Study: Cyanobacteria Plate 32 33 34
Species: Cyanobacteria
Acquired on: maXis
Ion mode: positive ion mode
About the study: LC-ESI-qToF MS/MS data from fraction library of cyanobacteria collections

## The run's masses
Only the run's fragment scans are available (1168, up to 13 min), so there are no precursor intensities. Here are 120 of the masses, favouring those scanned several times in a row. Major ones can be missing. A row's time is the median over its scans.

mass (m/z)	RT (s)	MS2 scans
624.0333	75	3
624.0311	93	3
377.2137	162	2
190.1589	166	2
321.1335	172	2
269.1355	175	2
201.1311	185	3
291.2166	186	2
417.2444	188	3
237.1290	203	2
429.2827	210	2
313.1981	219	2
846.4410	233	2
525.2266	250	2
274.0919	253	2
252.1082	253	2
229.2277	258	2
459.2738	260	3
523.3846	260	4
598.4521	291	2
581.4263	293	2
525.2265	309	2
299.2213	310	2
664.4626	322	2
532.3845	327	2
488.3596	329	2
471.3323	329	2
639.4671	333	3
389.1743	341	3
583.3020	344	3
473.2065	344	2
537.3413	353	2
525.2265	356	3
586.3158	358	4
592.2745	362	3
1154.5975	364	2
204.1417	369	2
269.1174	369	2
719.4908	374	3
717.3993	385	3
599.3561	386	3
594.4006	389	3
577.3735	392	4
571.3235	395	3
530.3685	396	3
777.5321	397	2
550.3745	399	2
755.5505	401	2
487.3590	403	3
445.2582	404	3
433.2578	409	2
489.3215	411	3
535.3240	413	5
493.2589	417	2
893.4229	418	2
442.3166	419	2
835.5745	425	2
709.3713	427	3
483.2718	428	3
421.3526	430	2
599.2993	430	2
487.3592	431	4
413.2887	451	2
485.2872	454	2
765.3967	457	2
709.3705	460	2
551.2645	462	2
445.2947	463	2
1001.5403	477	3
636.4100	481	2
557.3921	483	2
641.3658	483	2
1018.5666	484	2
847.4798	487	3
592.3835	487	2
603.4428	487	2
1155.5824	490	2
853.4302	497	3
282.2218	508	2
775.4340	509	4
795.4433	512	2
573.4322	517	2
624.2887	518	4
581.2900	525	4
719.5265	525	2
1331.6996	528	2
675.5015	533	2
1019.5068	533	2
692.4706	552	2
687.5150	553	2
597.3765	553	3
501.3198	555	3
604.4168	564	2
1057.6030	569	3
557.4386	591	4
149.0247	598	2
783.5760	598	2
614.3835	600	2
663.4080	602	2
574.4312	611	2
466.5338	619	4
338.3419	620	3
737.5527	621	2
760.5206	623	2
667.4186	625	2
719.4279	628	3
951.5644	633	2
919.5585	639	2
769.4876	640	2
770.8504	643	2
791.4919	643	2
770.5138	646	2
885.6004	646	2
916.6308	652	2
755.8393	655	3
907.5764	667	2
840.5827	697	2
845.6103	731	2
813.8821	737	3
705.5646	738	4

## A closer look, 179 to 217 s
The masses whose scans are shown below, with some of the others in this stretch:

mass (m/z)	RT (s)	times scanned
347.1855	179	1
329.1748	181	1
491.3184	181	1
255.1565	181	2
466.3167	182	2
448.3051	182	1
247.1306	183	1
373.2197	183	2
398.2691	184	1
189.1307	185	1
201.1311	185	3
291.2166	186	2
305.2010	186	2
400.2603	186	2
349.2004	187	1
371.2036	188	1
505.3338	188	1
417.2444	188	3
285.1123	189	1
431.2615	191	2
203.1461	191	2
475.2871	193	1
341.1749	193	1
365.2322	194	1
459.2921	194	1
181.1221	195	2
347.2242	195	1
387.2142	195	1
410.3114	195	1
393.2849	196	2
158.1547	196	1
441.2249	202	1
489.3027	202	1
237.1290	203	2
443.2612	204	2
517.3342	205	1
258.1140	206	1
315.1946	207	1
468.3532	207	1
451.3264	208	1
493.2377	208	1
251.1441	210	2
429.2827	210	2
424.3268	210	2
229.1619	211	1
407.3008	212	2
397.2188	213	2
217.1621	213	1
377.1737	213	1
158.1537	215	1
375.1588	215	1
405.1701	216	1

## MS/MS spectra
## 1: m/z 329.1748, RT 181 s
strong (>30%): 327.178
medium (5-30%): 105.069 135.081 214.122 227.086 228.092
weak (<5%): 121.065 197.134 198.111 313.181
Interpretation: Tentative composition C18H26NaO4+. This ion alone may not settle the call. Much of the strong signal is not assigned to this ion.

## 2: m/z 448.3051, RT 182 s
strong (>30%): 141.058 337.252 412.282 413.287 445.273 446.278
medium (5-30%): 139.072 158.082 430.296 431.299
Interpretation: The ion is C26H42NO5+.

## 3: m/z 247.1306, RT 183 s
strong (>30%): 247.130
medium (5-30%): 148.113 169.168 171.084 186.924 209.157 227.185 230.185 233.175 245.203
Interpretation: Tentative composition C13H20NaO3+. This scan alone may not settle the call.

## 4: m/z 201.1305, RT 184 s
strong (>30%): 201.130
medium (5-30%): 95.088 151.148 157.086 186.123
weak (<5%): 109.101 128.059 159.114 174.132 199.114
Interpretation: Tentative composition C11H21OS+. This scan alone may not settle the call.

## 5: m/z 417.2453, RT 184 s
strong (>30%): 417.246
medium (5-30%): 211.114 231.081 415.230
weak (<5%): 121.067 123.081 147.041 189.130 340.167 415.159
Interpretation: By mass alone: 123.081 C8H11O+.

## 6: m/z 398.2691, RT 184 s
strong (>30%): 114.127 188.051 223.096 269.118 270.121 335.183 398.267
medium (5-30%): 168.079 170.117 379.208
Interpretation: Tentative composition C25H36NO3+. Confidence 0.56.
Peaks:
- 398.267 = C25H36NO3+ (precursor)
- 269.118 = C17H17O3+ loss of C8H19N
- 170.117 = C9H16NO2+
- 168.079 = C9H12O3+•
- 114.127 = C7H16N+

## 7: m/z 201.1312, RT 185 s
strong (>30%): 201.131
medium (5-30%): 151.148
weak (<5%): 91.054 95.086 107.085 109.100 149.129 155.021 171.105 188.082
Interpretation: Tentative composition C11H21OS+. Confidence 0.55.
Peaks:
- 201.131 = C11H21OS+ (precursor)
- 151.148 = C11H19+ loss of H2OS
- 109.100 = C8H13+ loss of C3H8OS
- 107.085 = C8H11+
- 95.086 = C7H11+ loss of C4H10OS
- 91.054 = C7H7+

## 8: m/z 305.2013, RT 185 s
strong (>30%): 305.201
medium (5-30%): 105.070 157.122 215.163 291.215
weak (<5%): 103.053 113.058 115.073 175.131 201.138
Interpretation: The ion is C21H25N2+. This scan alone may not settle the call.

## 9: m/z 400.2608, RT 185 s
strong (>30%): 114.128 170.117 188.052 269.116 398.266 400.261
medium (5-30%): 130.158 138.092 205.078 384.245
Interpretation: By mass alone: 138.092 C8H12NO+, 114.128 C7H16N+.

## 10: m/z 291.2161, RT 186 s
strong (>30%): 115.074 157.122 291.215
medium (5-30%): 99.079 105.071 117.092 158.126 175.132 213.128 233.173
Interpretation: C15H31O5+; most likely C15H30O5 as [M+H]+. No structure assigned. This scan alone may not settle the call. Confidence 0.75.
Peaks:
- 291.215 = C15H31O5+ (precursor)
- 233.173 = C12H25O4+ loss of C3H6O
- 175.132 = C9H19O3+ loss of C6H12O2
- 157.122 = C9H17O2+ loss of C6H14O3
- 117.092 = C6H13O2+ loss of C9H18O3
- 115.074 = C6H11O2+ loss of C9H20O3
Candidates for C15H30O5 [M+H]+, with the chance of each:
- 2-[2-(2-ethoxyethoxy)ethoxy]ethyl heptanoate, CCCCCCC(=O)OCCOCCOCCOCC: 10%
- C=CCOCC(C)OCC(C)OCC(C)OCC(C)O: 3%
- none of these: 87%

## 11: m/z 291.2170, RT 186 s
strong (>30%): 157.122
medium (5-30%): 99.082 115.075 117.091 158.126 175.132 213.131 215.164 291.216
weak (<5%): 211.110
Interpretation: C15H31O5+; most likely C15H30O5 as [M+H]+. No structure assigned. This scan alone may not settle the call. Confidence 0.75.
Peaks:
- 291.216 = C15H31O5+ (precursor)
- 215.164 = C12H23O3+ loss of C3H8O2
- 175.132 = C9H19O3+ loss of C6H12O2
- 157.122 = C9H17O2+ loss of C6H14O3
- 117.091 = C6H13O2+ loss of C9H18O3
- 115.075 = C6H11O2+ loss of C9H20O3
Candidates for C15H30O5 [M+H]+, with the chance of each:
- 2-[2-(2-ethoxyethoxy)ethoxy]ethyl heptanoate, CCCCCCC(=O)OCCOCCOCCOCC: 10%
- C=CCOCC(C)OCC(C)OCC(C)OCC(C)O: 3%
- none of these: 87%

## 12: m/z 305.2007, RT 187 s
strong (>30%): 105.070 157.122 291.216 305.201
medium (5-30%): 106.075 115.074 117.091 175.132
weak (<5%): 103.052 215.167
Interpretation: The ion is C21H25N2+. This scan alone may not settle the call.

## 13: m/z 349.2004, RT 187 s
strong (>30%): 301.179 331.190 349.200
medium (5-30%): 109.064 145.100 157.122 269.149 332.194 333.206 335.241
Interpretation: C20H29O5+; most likely C20H28O5 as [M+H]+. No structure assigned. Confidence 0.71.
Peaks:
- 349.200 = C20H29O5+ (precursor)
- 331.190 = C20H27O4+ loss of H2O
- 301.179 = C19H25O3+ loss of CH4O2
- 157.122 = C9H17O2+ loss of C11H12O3
- 145.100 = C11H13+
- 109.064 = C7H9O+

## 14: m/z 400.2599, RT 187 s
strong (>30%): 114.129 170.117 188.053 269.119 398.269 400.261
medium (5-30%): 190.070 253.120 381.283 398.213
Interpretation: By mass alone: 114.129 C7H16N+.

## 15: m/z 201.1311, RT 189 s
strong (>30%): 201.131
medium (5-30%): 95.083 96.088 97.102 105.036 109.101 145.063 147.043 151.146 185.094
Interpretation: Tentative composition C11H21OS+.

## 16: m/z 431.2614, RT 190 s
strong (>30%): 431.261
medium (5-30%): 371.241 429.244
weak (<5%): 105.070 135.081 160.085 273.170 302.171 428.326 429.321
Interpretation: Neutral losses: C2H4O2 to 371.241. By mass alone: 105.070 C8H9+. Ranked ion formulas (unconfirmed): C20H40NaO8+, score 0.24.

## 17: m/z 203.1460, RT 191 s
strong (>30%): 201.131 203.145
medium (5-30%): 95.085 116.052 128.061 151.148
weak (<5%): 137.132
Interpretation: Ranked ion formulas (unconfirmed): C11H23OS+, score 0.43.

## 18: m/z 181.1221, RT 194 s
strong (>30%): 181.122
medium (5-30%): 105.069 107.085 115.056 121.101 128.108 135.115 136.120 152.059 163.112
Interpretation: [M+H]+ of C11H16O2; best candidate, uncertain: Dihydroactinidiolide, CC1(C)CCCC2(C)OC(=O)C=C12. This scan alone may not settle the call. Confidence 0.69.
Peaks:
- 181.122 = C11H17O2+ (precursor)
- 163.112 = C11H15O+ loss of H2O
- 121.101 = C9H13+ loss of C2H4O2
- 107.085 = C8H11+ loss of C3H6O2
- 105.069 = C8H9+ loss of C3H8O2
Candidates for C11H16O2 [M+H]+, with the chance of each:
- Dihydroactinidiolide, CC1(C)CCCC2(C)OC(=O)C=C12: 69%
- 3,6,6-trimethyl-4,5,7,7a-tetrahydro-1-benzofuran-2-one, CC1=C2CCC(C)(C)CC2OC1=O: 6%
- 3,4-dimethyl-1-oxaspiro[4.5]dec-3-en-2-one, CC1=C(C)C2(CCCCC2)OC1=O: 4%
- none of these: 21%

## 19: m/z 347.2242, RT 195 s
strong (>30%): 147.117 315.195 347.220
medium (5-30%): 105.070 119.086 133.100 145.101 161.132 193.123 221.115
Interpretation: Tentative composition C21H31O4+. Confidence 0.79.
Peaks:
- 347.220 = C21H31O4+ (precursor)
- 315.195 = C20H27O3+ loss of CH4O
- 193.123 = C12H17O2+ loss of C9H14O2
- 161.132 = C12H17+ loss of C9H14O4
- 147.117 = C11H15+
- 145.101 = C11H13+
- 133.100 = C10H13+
- 119.086 = C9H11+
- 105.070 = C8H9+

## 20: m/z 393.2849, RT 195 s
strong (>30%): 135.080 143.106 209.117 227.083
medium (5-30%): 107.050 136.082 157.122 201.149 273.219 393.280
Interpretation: By mass alone: 107.050 C7H7O+.

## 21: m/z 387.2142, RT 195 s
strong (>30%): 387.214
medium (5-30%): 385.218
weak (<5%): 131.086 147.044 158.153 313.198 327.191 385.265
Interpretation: Tentative composition C21H32NaO5+.

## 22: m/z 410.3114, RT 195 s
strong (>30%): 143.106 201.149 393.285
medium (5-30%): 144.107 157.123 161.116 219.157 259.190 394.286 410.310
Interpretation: Tentative composition C20H44NO7+. Confidence 0.57.
Peaks:
- 410.310 = C20H44NO7+ (precursor)
- 393.285 = C20H41O7+ loss of NH3
- 201.149 = C11H21O3+
- 161.116 = C8H17O3+
- 157.123 = C9H17O2+
- 143.106 = C8H15O2+

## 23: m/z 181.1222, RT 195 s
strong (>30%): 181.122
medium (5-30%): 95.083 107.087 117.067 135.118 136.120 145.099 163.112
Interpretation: C11H17O2+; most likely C11H16O2 as [M+H]+. No structure assigned.

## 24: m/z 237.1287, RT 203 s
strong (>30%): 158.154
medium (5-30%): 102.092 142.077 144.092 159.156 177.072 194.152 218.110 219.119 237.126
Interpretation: Tentative composition C12H22NaOS+. This ion alone may not settle the call. Much of the strong signal is not assigned to this ion.

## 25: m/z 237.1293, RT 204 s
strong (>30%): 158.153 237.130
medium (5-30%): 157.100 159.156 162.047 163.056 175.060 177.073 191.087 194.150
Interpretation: Tentative composition C14H21OS+. This spectrum alone may not be enough to confirm it. Much of the strong signal is not assigned to this ion.

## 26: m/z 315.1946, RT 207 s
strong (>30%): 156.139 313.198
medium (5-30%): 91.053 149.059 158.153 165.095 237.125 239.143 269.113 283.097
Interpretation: Tentative composition C20H27O3+. This scan alone may not settle the call. Much of the strong signal is not assigned to this ion.

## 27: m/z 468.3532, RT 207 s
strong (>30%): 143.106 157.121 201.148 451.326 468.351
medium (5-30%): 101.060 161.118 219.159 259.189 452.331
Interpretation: Tentative composition C23H50NO8+. This ion alone may not settle the call. Confidence 0.89.
Peaks:
- 468.351 = C23H50NO8+ (precursor)
- 451.326 = C23H47O8+ loss of NH3
- 219.159 = C11H23O4+
- 201.148 = C11H21O3+
- 161.118 = C8H17O3+
- 157.121 = C9H17O2+
- 143.106 = C8H15O2+
- 101.060 = C5H9O2+

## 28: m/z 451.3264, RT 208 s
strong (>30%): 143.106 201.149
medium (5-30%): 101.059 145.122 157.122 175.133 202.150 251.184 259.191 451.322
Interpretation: The ion is C23H47O8+. Confidence 0.95.
Peaks:
- 451.322 = C23H47O8+ (precursor)
- 259.191 = C14H27O4+ loss of C9H20O4
- 251.184 = C12H27O5+
- 201.149 = C11H21O3+
- 175.133 = C9H19O3+
- 157.122 = C9H17O2+
- 145.122 = C8H17O2+
- 143.106 = C8H15O2+
- 101.059 = C5H9O2+

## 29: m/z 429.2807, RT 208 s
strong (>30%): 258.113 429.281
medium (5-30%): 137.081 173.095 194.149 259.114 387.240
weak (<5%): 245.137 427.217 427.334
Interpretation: Tentative composition C21H42NaO7+. This ion alone may not settle the call.

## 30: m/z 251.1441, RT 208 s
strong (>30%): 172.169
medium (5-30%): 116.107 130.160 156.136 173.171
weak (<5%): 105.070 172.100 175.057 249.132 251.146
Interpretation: By mass alone: 130.160 C8H20N+, 116.107 C6H14NO+.

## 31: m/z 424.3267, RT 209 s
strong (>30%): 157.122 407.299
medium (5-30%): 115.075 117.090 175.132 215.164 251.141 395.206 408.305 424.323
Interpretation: Neutral losses: NH3 to 407.299. Ranked ion formulas (unconfirmed): C21H46NO7+, score 0.90. The first would be C21H42O7 as [M+NH4]+. If C21H46NO7+: assigned product ions: 407.299 C21H43O7+, 215.164 C12H23O3+, 175.132 C9H19O3+, 157.122 C9H17O2+, 117.090 C6H13O2+, 115.075 C6H11O2+.

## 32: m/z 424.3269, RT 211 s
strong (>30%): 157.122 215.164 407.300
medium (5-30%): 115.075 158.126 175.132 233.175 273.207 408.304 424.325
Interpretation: C21H46NO7+; most likely C21H42O7 as [M+NH4]+. No structure assigned. Confidence 0.92. Class: Organooxygen compounds.
Peaks:
- 424.325 = C21H46NO7+ (precursor)
- 407.300 = C21H43O7+ loss of NH3
- 233.175 = C12H25O4+ loss of C9H21NO3
- 215.164 = C12H23O3+
- 175.132 = C9H19O3+
- 157.122 = C9H17O2+
- 115.075 = C6H11O2+
Candidates for C21H42O7 [M+NH4]+, with the chance of each:
- C=CCOCC(C)OCC(C)OCC(C)OCC(C)OCC(C)OCC(C)O: 48%
- 1,5,9,13,17,21,25-heptaoxacyclooctacosane, C1COCCCOCCCOCCCOCCCOCCCOCCCOC1: 3%
- none of these: 49%

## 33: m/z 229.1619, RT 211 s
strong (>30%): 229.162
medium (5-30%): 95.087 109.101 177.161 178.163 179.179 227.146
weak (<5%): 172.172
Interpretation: Tentative composition C13H25OS+. This spectrum alone may not be enough to confirm it.

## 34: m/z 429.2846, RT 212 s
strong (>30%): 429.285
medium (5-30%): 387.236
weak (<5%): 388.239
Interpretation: Comes out with scan 32, and the two masses fit one molecule, C21H42O7, as [M+NH4]+ there and [M+Na]+ here. So this ion is probably C21H42NaO7+.
Peaks:
- 429.285 = C21H42NaO7+ (precursor)
- 387.236 = C18H36NaO7+ loss of C3H6

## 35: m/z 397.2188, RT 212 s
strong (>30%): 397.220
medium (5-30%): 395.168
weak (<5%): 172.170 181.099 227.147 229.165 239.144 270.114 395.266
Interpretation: The ion is C19H34NaO7+. This ion alone may not settle the call.

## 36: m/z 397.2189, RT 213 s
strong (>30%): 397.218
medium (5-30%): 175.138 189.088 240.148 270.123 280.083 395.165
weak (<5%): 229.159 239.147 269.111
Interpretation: The ion is C19H34NaO7+. This ion alone may not settle the call.

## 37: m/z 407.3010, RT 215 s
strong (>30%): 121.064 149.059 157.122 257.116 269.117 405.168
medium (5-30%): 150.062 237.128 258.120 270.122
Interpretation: Appears at about the same time as scan 32, and together they fit one molecule, C21H42O7, as [M+NH4]+ there and [M+H]+ here. So this ion is probably C21H43O7+.

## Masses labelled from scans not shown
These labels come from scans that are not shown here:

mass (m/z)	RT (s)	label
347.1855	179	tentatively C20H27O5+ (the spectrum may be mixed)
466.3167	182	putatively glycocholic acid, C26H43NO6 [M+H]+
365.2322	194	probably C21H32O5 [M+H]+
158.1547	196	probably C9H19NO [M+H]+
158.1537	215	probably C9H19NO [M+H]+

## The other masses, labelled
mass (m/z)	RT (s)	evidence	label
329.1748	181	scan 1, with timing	tentatively C18H26NaO4+ (the spectrum may be mixed), though it may just be [M+K]+ of the molecule that gives 291.2166 (C15H30O5)
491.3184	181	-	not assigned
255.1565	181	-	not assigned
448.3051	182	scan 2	probably C26H42NO5+
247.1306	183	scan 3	tentatively C13H20NaO3+
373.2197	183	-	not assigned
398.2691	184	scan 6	tentatively C25H36NO3+
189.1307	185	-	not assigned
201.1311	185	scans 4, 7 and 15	tentatively C11H21OS+
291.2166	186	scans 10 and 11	probably C15H30O5 [M+H]+
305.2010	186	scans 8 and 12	probably C21H25N2+
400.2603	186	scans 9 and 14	not assigned
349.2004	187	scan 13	probably C20H28O5 [M+H]+
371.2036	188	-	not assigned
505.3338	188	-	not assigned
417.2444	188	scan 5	not assigned
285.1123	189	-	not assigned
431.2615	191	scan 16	not assigned
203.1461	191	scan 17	not assigned
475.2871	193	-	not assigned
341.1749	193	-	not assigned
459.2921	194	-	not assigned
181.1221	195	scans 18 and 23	tentatively Dihydroactinidiolide, C11H16O2 [M+H]+
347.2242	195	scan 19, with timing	probably [M+H-H2O]+ of the molecule that gives 365.2322 (C21H32O5)
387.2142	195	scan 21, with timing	probably [M+Na]+ of the molecule that gives 365.2322 (C21H32O5)
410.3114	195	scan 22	tentatively C20H44NO7+
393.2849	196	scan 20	not assigned
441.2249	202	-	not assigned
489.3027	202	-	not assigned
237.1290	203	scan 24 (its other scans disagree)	tentatively C12H22NaOS+ (the spectrum may be mixed)
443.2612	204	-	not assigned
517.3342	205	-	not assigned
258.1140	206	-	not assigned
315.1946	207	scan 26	tentatively C20H27O3+ (the spectrum may be mixed)
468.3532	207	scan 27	tentatively C23H50NO8+
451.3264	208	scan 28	C23H47O8+
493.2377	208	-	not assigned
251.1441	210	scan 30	not assigned
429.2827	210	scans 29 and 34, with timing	probably [M+Na]+ of the molecule that gives 424.3268 (C21H42O7)
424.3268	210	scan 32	probably C21H42O7 [M+NH4]+
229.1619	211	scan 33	tentatively C13H25OS+
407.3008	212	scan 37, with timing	probably [M+H]+ of the molecule that gives 424.3268 (C21H42O7)
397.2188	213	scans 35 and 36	probably C19H34NaO7+
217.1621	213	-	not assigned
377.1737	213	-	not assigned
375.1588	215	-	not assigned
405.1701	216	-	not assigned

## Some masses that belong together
- At 194 s, 3 masses probably come from one molecule, C21H32O5: 365.2322 [M+H]+, 387.2142 [M+Na]+ and 347.2242 [M+H-H2O]+.
- At 210 s, 3 masses probably come from one molecule, C21H42O7: 424.3268 [M+NH4]+, 407.3008 [M+H]+ and 429.2827 [M+Na]+.